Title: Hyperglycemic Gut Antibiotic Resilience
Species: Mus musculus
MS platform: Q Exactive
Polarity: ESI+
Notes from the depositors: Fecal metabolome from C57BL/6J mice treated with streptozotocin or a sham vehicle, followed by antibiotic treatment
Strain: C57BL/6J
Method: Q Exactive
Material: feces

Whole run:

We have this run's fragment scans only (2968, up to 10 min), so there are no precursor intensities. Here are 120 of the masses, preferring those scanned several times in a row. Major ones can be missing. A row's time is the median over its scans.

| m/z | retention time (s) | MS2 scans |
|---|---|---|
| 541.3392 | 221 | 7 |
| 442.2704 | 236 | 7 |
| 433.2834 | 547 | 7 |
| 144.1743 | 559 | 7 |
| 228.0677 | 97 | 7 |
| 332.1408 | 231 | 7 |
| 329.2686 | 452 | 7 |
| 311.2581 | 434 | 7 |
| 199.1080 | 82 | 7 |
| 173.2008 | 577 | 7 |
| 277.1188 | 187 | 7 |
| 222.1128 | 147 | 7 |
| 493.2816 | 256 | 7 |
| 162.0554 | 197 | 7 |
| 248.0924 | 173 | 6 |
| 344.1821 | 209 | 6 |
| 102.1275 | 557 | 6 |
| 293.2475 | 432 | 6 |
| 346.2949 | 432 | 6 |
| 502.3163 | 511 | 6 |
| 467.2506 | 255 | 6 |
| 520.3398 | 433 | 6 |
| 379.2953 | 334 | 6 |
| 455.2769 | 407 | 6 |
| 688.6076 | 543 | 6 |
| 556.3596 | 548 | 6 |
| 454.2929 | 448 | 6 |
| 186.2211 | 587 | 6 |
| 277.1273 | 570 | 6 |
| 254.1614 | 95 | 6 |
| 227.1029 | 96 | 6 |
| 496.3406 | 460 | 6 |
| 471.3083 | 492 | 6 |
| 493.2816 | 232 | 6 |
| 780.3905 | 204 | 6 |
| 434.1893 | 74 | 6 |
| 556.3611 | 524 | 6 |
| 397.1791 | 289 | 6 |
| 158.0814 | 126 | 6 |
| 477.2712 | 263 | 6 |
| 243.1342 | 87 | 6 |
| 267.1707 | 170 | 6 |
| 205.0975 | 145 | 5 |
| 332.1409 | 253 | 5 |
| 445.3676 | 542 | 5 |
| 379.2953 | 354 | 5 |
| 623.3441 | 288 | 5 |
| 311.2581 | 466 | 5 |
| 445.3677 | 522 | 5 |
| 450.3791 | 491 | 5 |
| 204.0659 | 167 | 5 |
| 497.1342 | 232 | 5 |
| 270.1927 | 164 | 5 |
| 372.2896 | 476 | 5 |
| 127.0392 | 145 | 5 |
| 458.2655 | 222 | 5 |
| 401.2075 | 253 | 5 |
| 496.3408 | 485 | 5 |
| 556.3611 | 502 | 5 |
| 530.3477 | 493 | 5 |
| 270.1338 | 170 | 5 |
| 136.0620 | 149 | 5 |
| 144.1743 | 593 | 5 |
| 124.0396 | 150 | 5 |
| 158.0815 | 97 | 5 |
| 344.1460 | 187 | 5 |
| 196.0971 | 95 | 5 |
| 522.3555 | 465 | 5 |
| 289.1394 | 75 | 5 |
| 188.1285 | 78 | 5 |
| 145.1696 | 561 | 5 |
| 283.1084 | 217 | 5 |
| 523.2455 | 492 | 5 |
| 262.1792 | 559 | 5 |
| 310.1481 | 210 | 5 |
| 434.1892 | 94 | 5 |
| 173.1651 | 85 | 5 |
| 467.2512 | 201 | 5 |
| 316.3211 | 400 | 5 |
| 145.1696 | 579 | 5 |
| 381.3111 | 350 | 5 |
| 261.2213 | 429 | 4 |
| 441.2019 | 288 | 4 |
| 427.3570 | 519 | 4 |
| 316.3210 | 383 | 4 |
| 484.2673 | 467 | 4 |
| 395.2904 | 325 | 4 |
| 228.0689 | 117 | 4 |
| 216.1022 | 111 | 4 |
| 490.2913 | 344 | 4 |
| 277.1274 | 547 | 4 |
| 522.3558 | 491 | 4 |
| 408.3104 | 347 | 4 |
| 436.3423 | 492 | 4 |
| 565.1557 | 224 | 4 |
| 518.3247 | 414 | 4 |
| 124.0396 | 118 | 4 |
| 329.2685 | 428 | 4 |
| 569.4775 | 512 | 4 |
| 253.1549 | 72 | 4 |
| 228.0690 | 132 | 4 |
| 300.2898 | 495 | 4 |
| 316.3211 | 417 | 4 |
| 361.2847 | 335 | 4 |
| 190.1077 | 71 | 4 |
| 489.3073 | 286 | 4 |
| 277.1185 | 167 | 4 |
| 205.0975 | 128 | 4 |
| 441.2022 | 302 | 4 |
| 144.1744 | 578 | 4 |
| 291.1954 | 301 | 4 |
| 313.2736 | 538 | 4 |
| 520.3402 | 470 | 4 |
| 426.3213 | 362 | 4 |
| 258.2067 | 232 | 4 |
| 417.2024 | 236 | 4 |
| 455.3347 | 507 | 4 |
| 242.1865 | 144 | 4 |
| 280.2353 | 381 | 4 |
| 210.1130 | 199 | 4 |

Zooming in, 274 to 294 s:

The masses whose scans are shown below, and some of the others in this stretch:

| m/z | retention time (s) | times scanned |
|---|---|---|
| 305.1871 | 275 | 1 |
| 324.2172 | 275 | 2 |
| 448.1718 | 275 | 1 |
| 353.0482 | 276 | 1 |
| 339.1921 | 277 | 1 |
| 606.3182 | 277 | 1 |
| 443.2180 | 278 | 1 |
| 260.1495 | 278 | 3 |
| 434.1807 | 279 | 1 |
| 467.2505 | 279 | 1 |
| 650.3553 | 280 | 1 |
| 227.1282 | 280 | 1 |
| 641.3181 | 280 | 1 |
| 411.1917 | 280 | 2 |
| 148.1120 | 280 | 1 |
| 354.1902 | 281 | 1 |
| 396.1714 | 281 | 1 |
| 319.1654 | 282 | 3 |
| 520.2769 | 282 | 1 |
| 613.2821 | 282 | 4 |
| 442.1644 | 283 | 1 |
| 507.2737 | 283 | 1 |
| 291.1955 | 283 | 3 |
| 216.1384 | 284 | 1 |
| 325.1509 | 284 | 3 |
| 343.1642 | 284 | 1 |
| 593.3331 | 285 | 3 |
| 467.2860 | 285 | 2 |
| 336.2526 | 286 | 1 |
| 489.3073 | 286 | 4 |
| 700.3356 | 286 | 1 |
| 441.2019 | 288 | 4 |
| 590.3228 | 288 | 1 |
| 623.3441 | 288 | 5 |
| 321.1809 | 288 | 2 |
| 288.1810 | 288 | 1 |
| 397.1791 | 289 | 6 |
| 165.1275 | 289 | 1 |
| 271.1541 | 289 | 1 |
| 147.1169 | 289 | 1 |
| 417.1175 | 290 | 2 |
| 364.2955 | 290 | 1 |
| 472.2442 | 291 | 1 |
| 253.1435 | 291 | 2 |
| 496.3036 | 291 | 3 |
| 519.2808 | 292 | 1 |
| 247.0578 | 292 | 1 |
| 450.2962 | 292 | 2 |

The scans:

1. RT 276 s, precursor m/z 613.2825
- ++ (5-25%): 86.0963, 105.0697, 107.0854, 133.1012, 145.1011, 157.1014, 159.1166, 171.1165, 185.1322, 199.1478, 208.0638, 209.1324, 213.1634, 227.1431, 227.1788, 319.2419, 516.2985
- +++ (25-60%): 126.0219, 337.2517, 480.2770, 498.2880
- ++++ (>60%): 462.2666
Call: The ion is C26H49N2O10S2+. Likely class: Steroids and steroid derivatives.
Assigned peaks:
  86.0963 C5H12N+
  105.0697 C8H9+
  107.0854 C8H11+
  126.0219 C2H8NO3S+
  133.1012 C10H13+
  145.1011 C11H13+
  157.1014 C12H13+
  159.1166 C12H15+
  171.1165 C13H15+
  185.1322 C14H17+
  199.1478 C15H19+
  208.0638 C7H14NO4S+
  213.1634 C16H21+
  227.1431 C16H19O+
  227.1788 C17H23+
  516.2985 C26H46NO7S+ (H3NO3S lost)

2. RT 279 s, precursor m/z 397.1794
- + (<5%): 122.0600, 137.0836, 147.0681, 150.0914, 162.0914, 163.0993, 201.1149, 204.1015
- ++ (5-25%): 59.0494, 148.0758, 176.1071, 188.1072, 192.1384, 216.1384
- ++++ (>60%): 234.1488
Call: Best ion formula, uncertain: C19H29N2O5S+.
Assigned peaks:
  59.0494 C3H7O+
  148.0758 C9H10NO+
  150.0914 C9H12NO+
  176.1071 C11H14NO+
  188.1072 C12H14NO+
  192.1384 C12H18NO+
  216.1384 C14H18NO+
  234.1488 C14H20NO2+

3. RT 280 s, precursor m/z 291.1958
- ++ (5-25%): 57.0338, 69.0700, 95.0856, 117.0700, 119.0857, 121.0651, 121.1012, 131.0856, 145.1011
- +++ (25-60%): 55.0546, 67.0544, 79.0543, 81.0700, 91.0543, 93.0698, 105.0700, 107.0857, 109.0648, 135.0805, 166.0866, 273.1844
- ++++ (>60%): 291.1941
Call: Losses from the precursor: H2O to 273.1844. Small ions: 145.1011 C11H13+, 135.0805 C9H11O+, 131.0856 C10H11+, 121.1012 C9H13+, 121.0651 C8H9O+, 119.0857 C9H11+, 117.0700 C9H9+, 109.0648 C7H9O+, 107.0857 C8H11+, 105.0700 C8H9+, 95.0856 C7H11+, 93.0698 C7H9+, 91.0543 C7H7+, 81.0700 C6H9+, 79.0543 C6H7+, 69.0700 C5H9+, 67.0544 C5H7+, 57.0338 C3H5O+, 55.0546 C4H7+. No formula scored well. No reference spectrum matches.

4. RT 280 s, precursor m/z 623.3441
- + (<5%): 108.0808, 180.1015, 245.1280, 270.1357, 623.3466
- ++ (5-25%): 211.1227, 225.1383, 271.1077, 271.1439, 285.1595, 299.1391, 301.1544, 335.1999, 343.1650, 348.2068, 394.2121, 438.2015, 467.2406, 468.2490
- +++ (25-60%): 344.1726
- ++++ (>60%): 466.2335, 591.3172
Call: Best ion formula, uncertain: C34H47N4O7+.
Assigned peaks:
  108.0808 C7H10N+
  180.1015 C10H14NO2+
  211.1227 C14H15N2+
  225.1383 C15H17N2+
  245.1280 C14H17N2O2+
  271.1077 C15H15N2O3+
  271.1439 C16H19N2O2+
  285.1595 C17H21N2O2+
  299.1391 C17H19N2O3+
  301.1544 C17H21N2O3+
  335.1999 C23H27O2+
  343.1650 C19H23N2O4+
  344.1726 C19H24N2O4+•
  348.2068 C22H26N3O+
  394.2121 C23H28N3O3+
  438.2015 C24H28N3O5+
  466.2335 C26H32N3O5+
  468.2490 C26H34N3O5+
  591.3172 C33H43N4O6+ (CH4O lost)
  623.3466 C34H47N4O7+ (precursor)

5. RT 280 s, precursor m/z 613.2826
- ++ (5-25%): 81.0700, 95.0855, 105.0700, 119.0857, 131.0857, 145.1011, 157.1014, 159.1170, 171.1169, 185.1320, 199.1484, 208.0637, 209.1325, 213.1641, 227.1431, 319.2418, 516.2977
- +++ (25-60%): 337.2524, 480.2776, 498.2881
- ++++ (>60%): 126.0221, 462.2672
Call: The ion is C26H49N2O10S2+. Likely class: Steroids and steroid derivatives.
Assigned peaks:
  81.0700 C6H9+
  95.0855 C7H11+
  105.0700 C8H9+
  119.0857 C9H11+
  126.0221 C2H8NO3S+
  131.0857 C10H11+
  145.1011 C11H13+
  157.1014 C12H13+
  159.1170 C12H15+
  171.1169 C13H15+
  185.1320 C14H17+
  199.1484 C15H19+
  208.0637 C7H14NO4S+
  213.1641 C16H21+
  227.1431 C16H19O+
  516.2977 C26H46NO7S+ (H3NO3S lost)

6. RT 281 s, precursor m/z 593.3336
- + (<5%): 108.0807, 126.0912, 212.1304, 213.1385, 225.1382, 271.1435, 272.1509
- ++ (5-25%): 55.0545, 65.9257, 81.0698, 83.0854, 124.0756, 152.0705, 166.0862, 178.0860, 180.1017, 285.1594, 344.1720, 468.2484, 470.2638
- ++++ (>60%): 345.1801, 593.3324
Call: [M+H]+ of C33H44N4O6; best candidate, uncertain: Urobilinogen, CCC1=C(C)C(Cc2[nH]c(Cc3[nH]c(CC4NC(=O)C(C)=C4CC)c(C)c3CCC(=O)O)c(CCC(=O)O)c2C)NC1=O. Likely class: Tetrapyrroles and derivatives.
Assigned peaks:
  55.0545 C4H7+
  81.0698 C6H9+
  83.0854 C6H11+
  108.0807 C7H10N+
  124.0756 C7H10NO+
  126.0912 C7H12NO+
  152.0705 C8H10NO2+
  166.0862 C9H12NO2+
  178.0860 C10H12NO2+
  180.1017 C10H14NO2+
  213.1385 C14H17N2+
  225.1382 C15H17N2+
  271.1435 C16H19N2O2+
  285.1594 C17H21N2O2+
  345.1801 C19H25N2O4+
  468.2484 C26H34N3O5+
  470.2638 C26H36N3O5+
  593.3324 C33H45N4O6+ (precursor)
Structure candidates for C33H44N4O6 [M+H]+, most likely first:
  Urobilinogen, CCC1=C(C)C(Cc2[nH]c(Cc3[nH]c(CC4NC(=O)C(C)=C4CC)c(C)c3CCC(=O)O)c(CCC(=O)O)c2C)NC1=O, p=0.52
  CCC1=C(C)C(Cc2[nH]c(Cc3[nH]c(CC4NC(=O)C(CC)=C4C)c(C)c3CCC(=O)O)c(CCC(=O)O)c2C)NC1=O, p=0.04
  something else, p=0.44

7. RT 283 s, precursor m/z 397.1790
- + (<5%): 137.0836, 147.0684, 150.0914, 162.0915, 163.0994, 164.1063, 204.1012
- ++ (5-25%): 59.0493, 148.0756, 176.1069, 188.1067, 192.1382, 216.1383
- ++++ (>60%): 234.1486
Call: Best ion formula, uncertain: C19H29N2O5S+.
Assigned peaks:
  59.0493 C3H7O+
  148.0756 C9H10NO+
  150.0914 C9H12NO+
  176.1069 C11H14NO+
  188.1067 C12H14NO+
  192.1382 C12H18NO+
  216.1383 C14H18NO+
  234.1486 C14H20NO2+

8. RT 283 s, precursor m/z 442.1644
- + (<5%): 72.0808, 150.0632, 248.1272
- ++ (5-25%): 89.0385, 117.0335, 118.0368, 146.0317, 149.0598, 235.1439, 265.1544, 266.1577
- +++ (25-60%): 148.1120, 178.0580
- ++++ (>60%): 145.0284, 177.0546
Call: Small ions: 148.1120 C10H14N+, 89.0385 C7H5+. Tentative formulas, best first: C19H28N3O7S+, score 0.40. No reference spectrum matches.

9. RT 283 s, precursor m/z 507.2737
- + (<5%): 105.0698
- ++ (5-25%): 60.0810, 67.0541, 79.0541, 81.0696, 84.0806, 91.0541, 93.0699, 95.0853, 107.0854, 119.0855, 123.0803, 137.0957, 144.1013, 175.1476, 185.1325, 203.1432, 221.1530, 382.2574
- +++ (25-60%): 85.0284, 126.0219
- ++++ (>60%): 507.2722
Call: Likely formula C23H42N2O8S ([M+H]+, ion C23H43N2O8S+).
Assigned peaks:
  60.0810 C3H10N+
  67.0541 C5H7+
  79.0541 C6H7+
  81.0696 C6H9+
  84.0806 C5H10N+
  85.0284 C4H5O2+
  91.0541 C7H7+
  93.0699 C7H9+
  95.0853 C7H11+
  105.0698 C8H9+
  107.0854 C8H11+
  119.0855 C9H11+
  123.0803 C8H11O+
  126.0219 C2H8NO3S+
  137.0957 C9H13O+
  144.1013 C7H14NO2+
  175.1476 C13H19+
  185.1325 C14H17+
  203.1432 C14H19O+
  221.1530 C14H21O2+
  382.2574 C21H36NO5+
  507.2722 C23H43N2O8S+ (precursor)
Structure candidates for C23H42N2O8S [M+H]+, most likely first:
  C[N+](C)(C)CC(CC(=O)[O-])OC(=O)CCCCCCCC=CCCCC(=O)NCCS(=O)(=O)O (in silico), p=0.11
  something else, p=0.89

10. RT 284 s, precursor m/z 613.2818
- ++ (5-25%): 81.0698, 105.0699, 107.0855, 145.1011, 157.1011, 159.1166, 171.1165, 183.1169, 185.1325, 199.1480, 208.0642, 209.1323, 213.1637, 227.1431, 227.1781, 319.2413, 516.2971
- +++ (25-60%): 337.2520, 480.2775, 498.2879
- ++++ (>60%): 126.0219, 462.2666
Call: The ion is C26H49N2O10S2+. Likely class: Steroids and steroid derivatives.
Assigned peaks:
  81.0698 C6H9+
  105.0699 C8H9+
  107.0855 C8H11+
  126.0219 C2H8NO3S+
  145.1011 C11H13+
  157.1011 C12H13+
  159.1166 C12H15+
  171.1165 C13H15+
  183.1169 C14H15+
  185.1325 C14H17+
  199.1480 C15H19+
  208.0642 C7H14NO4S+
  213.1637 C16H21+
  227.1431 C16H19O+
  516.2971 C26H46NO7S+ (H3NO3S lost)

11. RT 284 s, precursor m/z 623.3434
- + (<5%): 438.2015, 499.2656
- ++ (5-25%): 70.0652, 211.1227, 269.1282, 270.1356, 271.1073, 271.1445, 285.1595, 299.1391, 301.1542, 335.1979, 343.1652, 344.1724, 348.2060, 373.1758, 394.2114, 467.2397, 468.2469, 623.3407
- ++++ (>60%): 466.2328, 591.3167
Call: Best ion formula, uncertain: C34H47N4O7+.
Assigned peaks:
  70.0652 C4H8N+
  211.1227 C14H15N2+
  269.1282 C16H17N2O2+
  271.1073 C15H15N2O3+
  271.1445 C16H19N2O2+
  285.1595 C17H21N2O2+
  299.1391 C17H19N2O3+
  301.1542 C17H21N2O3+
  335.1979 C18H27N2O4+
  343.1652 C19H23N2O4+
  344.1724 C19H24N2O4+•
  348.2060 C22H26N3O+
  373.1758 C20H25N2O5+
  394.2114 C23H28N3O3+
  438.2015 C24H28N3O5+
  466.2328 C26H32N3O5+
  467.2397 C26H33N3O5+•
  591.3167 C33H43N4O6+ (CH4O lost)
  623.3407 C34H47N4O7+ (precursor)

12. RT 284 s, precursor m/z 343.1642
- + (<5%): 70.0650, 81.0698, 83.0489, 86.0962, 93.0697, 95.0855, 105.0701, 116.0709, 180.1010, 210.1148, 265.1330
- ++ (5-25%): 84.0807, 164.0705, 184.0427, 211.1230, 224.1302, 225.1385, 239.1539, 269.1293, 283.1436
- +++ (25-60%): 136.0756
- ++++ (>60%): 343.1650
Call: Best ion formula, uncertain: C19H23N2O4+. Possibly formed in the source.
Assigned peaks:
  70.0650 C4H8N+
  81.0698 C6H9+
  83.0489 C5H7O+
  84.0807 C5H10N+
  86.0962 C5H12N+
  93.0697 C7H9+
  95.0855 C7H11+
  105.0701 C8H9+
  116.0709 C5H10NO2+
  136.0756 C8H10NO+
  164.0705 C9H10NO2+
  180.1010 C10H14NO2+
  210.1148 C14H14N2+•
  211.1230 C14H15N2+
  224.1302 C15H16N2+•
  225.1385 C15H17N2+
  239.1539 C16H19N2+
  265.1330 C17H17N2O+ (C2H6O3 lost)
  269.1293 C16H17N2O2+ (C3H6O2 lost)
  283.1436 C17H19N2O2+ (C2H4O2 lost)
  343.1650 C19H23N2O4+ (precursor)

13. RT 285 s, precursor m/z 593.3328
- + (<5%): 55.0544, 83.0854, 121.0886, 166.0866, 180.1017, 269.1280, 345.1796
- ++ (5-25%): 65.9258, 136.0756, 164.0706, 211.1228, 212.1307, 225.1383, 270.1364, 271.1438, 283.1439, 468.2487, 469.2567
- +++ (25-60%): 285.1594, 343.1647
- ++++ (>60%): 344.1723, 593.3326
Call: Likely formula C33H44N4O6 ([M+H]+, ion C33H45N4O6+). Likely class: Tetrapyrroles and derivatives.
Assigned peaks:
  136.0756 C8H10NO+
  164.0706 C9H10NO2+
  180.1017 C10H14NO2+
  211.1228 C14H15N2+
  225.1383 C15H17N2+
  269.1280 C16H17N2O2+
  271.1438 C16H19N2O2+
  283.1439 C17H19N2O2+
  285.1594 C17H21N2O2+
  343.1647 C19H23N2O4+
  344.1723 C19H24N2O4+•
  468.2487 C26H34N3O5+
  593.3326 C33H45N4O6+ (precursor)
Structure candidates for C33H44N4O6 [M+H]+, most likely first:
  CCC1=C(C)C(CC2=NC(=Cc3[nH]c(CC4NC(=O)C(C)C4CC)c(C)c3CCC(=O)O)C(CCC(=O)O)=C2C)NC1=O (in silico), p=0.17
  something else, p=0.83

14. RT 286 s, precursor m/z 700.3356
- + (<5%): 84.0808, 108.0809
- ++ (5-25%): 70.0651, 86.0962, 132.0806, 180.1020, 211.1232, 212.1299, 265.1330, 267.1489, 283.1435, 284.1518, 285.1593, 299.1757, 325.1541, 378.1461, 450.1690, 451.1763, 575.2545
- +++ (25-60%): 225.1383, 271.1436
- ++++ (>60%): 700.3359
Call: Best ion formula, uncertain: C32H55NNaO12S+. Another ion of the same compound would help confirm this.
Assigned peaks:
  70.0651 C4H8N+
  84.0808 C5H10N+
  86.0962 C5H12N+
  108.0809 C7H10N+
  132.0806 C9H10N+
  180.1020 C10H14NO2+
  284.1518 C11H26NO5S+
  451.1763 C21H32NaO7S+
  700.3359 C32H55NNaO12S+ (precursor)

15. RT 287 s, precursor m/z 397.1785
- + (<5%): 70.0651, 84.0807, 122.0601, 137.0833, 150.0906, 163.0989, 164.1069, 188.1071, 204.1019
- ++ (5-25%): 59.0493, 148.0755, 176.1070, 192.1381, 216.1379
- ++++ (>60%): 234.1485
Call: Best ion formula, uncertain: C19H29N2O5S+.
Assigned peaks:
  59.0493 C3H7O+
  148.0755 C9H10NO+
  150.0906 C9H12NO+
  176.1070 C11H14NO+
  188.1071 C12H14NO+
  192.1381 C12H18NO+
  216.1379 C14H18NO+
  234.1485 C14H20NO2+

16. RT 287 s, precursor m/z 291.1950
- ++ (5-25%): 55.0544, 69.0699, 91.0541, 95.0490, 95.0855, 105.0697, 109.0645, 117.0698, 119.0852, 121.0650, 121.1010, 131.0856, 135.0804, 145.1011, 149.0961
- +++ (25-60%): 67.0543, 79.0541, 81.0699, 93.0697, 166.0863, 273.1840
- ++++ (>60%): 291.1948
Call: Losses from the precursor: H2O to 273.1840. Small ions: 149.0961 C10H13O+, 145.1011 C11H13+, 135.0804 C9H11O+, 131.0856 C10H11+, 121.1010 C9H13+, 121.0650 C8H9O+, 119.0852 C9H11+, 117.0698 C9H9+, 109.0645 C7H9O+, 105.0697 C8H9+, 95.0855 C7H11+, 95.0490 C6H7O+, 93.0697 C7H9+, 91.0541 C7H7+, 81.0699 C6H9+, 79.0541 C6H7+, 69.0699 C5H9+, 67.0543 C5H7+, 55.0544 C4H7+. No formula scored well. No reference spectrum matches.

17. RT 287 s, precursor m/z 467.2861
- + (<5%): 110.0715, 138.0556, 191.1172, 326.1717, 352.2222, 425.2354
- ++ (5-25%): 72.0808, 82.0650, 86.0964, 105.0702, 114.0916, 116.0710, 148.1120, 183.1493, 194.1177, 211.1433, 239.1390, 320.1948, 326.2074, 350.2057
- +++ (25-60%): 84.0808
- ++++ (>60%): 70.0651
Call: The ion is C23H39N4O6+. Likely class: Carboxylic acids and derivatives. A better scan would help confirm this.
Assigned peaks:
  70.0651 C4H8N+
  72.0808 C4H10N+
  82.0650 C5H8N+
  84.0808 C5H10N+
  86.0964 C5H12N+
  105.0702 C8H9+
  114.0916 C6H12NO+
  116.0710 C5H10NO2+
  138.0556 C7H8NO2+
  148.1120 C10H14N+
  183.1493 C10H19N2O+
  191.1172 C11H15N2O+
  194.1177 C11H16NO2+
  211.1433 C11H19N2O2+
  239.1390 C12H19N2O3+
  326.1717 C15H24N3O5+
  326.2074 C16H28N3O4+
  352.2222 C18H30N3O4+

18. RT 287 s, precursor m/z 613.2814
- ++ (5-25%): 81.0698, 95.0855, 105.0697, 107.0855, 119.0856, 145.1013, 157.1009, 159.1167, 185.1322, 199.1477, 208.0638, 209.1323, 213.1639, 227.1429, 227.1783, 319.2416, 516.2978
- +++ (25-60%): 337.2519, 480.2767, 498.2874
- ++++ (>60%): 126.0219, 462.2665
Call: The ion is C26H49N2O10S2+. Likely class: Steroids and steroid derivatives.
Assigned peaks:
  81.0698 C6H9+
  95.0855 C7H11+
  105.0697 C8H9+
  107.0855 C8H11+
  119.0856 C9H11+
  126.0219 C2H8NO3S+
  145.1013 C11H13+
  157.1009 C12H13+
  159.1167 C12H15+
  185.1322 C14H17+
  199.1477 C15H19+
  208.0638 C7H14NO4S+
  213.1639 C16H21+
  227.1429 C16H19O+
  516.2978 C26H46NO7S+ (H3NO3S lost)

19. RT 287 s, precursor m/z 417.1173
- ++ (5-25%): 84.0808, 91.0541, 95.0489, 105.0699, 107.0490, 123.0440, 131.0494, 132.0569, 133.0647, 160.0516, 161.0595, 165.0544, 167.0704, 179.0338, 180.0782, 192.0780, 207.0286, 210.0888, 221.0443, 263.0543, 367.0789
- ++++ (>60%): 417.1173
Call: Small ions: 123.0440 C7H7O2+, 107.0490 C7H7O+, 105.0699 C8H9+, 95.0489 C6H7O+, 91.0541 C7H7+, 84.0808 C5H10N+. Tentative formulas, best first: C15H22N4O8P+, score 0.13. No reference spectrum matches.

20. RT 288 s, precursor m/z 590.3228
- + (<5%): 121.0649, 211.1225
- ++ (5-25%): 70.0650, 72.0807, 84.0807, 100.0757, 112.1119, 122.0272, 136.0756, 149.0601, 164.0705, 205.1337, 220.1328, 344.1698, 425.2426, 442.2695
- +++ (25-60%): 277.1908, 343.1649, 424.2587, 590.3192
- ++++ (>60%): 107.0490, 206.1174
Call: Best ion formula, uncertain: C30H50NNaO7P+. This spectrum alone may not be enough to confirm it.
Assigned peaks:
  70.0650 C4H8N+
  72.0807 C4H10N+
  84.0807 C5H10N+
  100.0757 C5H10NO+
  107.0490 C7H7O+
  112.1119 C7H14N+
  121.0649 C8H9O+
  136.0756 C8H10NO+
  149.0601 C9H9O2+
  164.0705 C9H10NO2+
  206.1174 C12H16NO2+
  220.1328 C13H18NO2+
  343.1649 C15H29NaO5P+
  424.2587 C21H40NNaO4P+
  425.2426 C21H39NaO5P+
  590.3192 C30H50NNaO7P+ (precursor)

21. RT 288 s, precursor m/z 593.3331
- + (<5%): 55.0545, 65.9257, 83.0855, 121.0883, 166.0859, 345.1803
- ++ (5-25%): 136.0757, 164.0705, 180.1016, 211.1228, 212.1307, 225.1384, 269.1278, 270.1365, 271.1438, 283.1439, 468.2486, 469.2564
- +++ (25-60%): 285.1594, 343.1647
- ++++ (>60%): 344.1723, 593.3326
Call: Likely formula C33H44N4O6 ([M+H]+, ion C33H45N4O6+). Likely class: Tetrapyrroles and derivatives.
Assigned peaks:
  136.0757 C8H10NO+
  164.0705 C9H10NO2+
  180.1016 C10H14NO2+
  211.1228 C14H15N2+
  225.1384 C15H17N2+
  269.1278 C16H17N2O2+
  271.1438 C16H19N2O2+
  283.1439 C17H19N2O2+
  285.1594 C17H21N2O2+
  343.1647 C19H23N2O4+
  344.1723 C19H24N2O4+•
  345.1803 C19H25N2O4+
  468.2486 C26H34N3O5+
  593.3326 C33H45N4O6+ (precursor)
Structure candidates for C33H44N4O6 [M+H]+, most likely first:
  CCC1=C(C)C(CC2=NC(=Cc3[nH]c(CC4NC(=O)C(C)C4CC)c(C)c3CCC(=O)O)C(CCC(=O)O)=C2C)NC1=O (in silico), p=0.17
  something else, p=0.83

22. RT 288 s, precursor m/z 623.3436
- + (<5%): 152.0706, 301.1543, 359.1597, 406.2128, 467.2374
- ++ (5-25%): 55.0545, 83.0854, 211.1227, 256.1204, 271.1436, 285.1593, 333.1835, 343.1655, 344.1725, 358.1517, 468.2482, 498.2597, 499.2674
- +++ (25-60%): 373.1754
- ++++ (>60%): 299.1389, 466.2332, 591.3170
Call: Likely formula C34H46N4O7 ([M+H]+, ion C34H47N4O7+). Likely class: Tetrapyrroles and derivatives.
Assigned peaks:
  55.0545 C4H7+
  83.0854 C6H11+
  152.0706 C8H10NO2+
  211.1227 C14H15N2+
  271.1436 C16H19N2O2+
  285.1593 C17H21N2O2+
  299.1389 C17H19N2O3+
  301.1543 C17H21N2O3+
  343.1655 C19H23N2O4+
  344.1725 C19H24N2O4+•
  359.1597 C19H23N2O5+
  373.1754 C20H25N2O5+
  406.2128 C24H28N3O3+
  466.2332 C26H32N3O5+
  468.2482 C26H34N3O5+
  498.2597 C27H36N3O6+
  591.3170 C33H43N4O6+ (CH4O lost)

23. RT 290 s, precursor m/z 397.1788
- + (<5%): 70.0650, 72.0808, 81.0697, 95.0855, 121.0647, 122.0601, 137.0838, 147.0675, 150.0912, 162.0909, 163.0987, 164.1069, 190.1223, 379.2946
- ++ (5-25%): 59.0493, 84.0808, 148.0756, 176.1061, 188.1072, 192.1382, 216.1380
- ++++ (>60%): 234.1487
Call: Best ion formula, uncertain: C19H29N2O5S+.
Assigned peaks:
  59.0493 C3H7O+
  84.0808 C5H10N+
  148.0756 C9H10NO+
  150.0912 C9H12NO+
  176.1061 C11H14NO+
  188.1072 C12H14NO+
  192.1382 C12H18NO+
  216.1380 C14H18NO+
  234.1487 C14H20NO2+

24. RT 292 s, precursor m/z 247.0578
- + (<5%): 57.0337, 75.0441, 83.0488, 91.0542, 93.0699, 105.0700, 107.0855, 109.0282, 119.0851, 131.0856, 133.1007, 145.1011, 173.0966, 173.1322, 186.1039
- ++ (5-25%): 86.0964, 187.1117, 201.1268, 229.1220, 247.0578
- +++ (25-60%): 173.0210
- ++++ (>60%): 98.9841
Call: Tentative formulas, best first: C6H16O8P+, score 0.52. The first would be C6H15O8P as [M+H]+. Assuming C6H16O8P+: peaks explained: 173.0210 C3H10O6P+, 98.9841 H4O4P+. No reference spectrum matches.

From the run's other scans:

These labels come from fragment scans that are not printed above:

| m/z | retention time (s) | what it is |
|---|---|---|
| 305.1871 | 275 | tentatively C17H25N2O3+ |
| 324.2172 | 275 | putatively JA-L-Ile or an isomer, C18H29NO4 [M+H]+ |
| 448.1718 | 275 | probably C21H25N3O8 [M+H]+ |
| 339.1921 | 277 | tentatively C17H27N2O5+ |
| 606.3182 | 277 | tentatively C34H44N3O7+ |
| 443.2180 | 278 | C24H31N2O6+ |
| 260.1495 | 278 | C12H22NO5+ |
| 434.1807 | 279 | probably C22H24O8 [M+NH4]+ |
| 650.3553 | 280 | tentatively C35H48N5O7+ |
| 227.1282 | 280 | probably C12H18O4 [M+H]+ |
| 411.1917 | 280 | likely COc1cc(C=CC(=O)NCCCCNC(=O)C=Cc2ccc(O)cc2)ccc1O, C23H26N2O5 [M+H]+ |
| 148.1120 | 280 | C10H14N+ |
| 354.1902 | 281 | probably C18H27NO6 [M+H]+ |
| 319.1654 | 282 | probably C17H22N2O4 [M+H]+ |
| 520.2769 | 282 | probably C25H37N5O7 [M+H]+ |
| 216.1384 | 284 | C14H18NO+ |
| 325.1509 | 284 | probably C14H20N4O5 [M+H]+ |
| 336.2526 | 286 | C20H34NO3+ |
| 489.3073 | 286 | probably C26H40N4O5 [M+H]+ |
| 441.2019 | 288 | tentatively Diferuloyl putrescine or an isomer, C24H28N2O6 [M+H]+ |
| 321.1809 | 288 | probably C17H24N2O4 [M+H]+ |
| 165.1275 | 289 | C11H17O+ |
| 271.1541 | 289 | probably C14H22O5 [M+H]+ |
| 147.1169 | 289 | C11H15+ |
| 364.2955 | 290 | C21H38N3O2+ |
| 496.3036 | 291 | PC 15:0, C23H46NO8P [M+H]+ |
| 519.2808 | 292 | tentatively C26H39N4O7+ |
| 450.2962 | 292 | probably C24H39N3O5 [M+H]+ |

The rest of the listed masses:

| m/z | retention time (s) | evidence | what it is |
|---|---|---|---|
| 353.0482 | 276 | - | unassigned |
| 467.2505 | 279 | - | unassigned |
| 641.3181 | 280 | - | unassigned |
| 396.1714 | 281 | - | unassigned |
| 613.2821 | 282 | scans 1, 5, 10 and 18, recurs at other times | C26H49N2O10S2+ (perhaps background, or a peak's tail) |
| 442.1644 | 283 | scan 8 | unassigned |
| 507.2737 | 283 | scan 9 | probably C23H42N2O8S [M+H]+ |
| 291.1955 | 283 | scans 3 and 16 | unassigned |
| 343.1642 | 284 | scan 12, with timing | tentatively C19H23N2O4+, though it may just be [M+Na]+ of the molecule that gives 321.1809 (C17H24N2O4) |
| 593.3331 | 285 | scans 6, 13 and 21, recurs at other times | tentatively Urobilinogen, C33H44N4O6 [M+H]+ (perhaps background, or a peak's tail) |
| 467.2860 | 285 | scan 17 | probably C23H39N4O6+ |
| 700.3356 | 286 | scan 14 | tentatively C32H55NNaO12S+ |
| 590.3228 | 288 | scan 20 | tentatively C30H50NNaO7P+ |
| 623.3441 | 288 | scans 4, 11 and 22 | probably C34H46N4O7 [M+H]+ |
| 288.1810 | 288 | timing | probably [M+NH4]+ of the molecule that gives 271.1541 (C14H22O5) |
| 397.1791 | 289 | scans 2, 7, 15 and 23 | tentatively C19H29N2O5S+ |
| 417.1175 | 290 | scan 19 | unassigned |
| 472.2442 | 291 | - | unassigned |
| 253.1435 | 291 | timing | probably [M+H-H2O]+ of the molecule that gives 271.1541 (C14H22O5) |
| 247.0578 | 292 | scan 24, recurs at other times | unassigned (perhaps background, or a peak's tail) |

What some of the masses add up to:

- At 289 s, 3 masses probably come from one molecule, C14H22O5: 271.1541 [M+H]+, 288.1810 [M+NH4]+ and 253.1435 [M+H-H2O]+.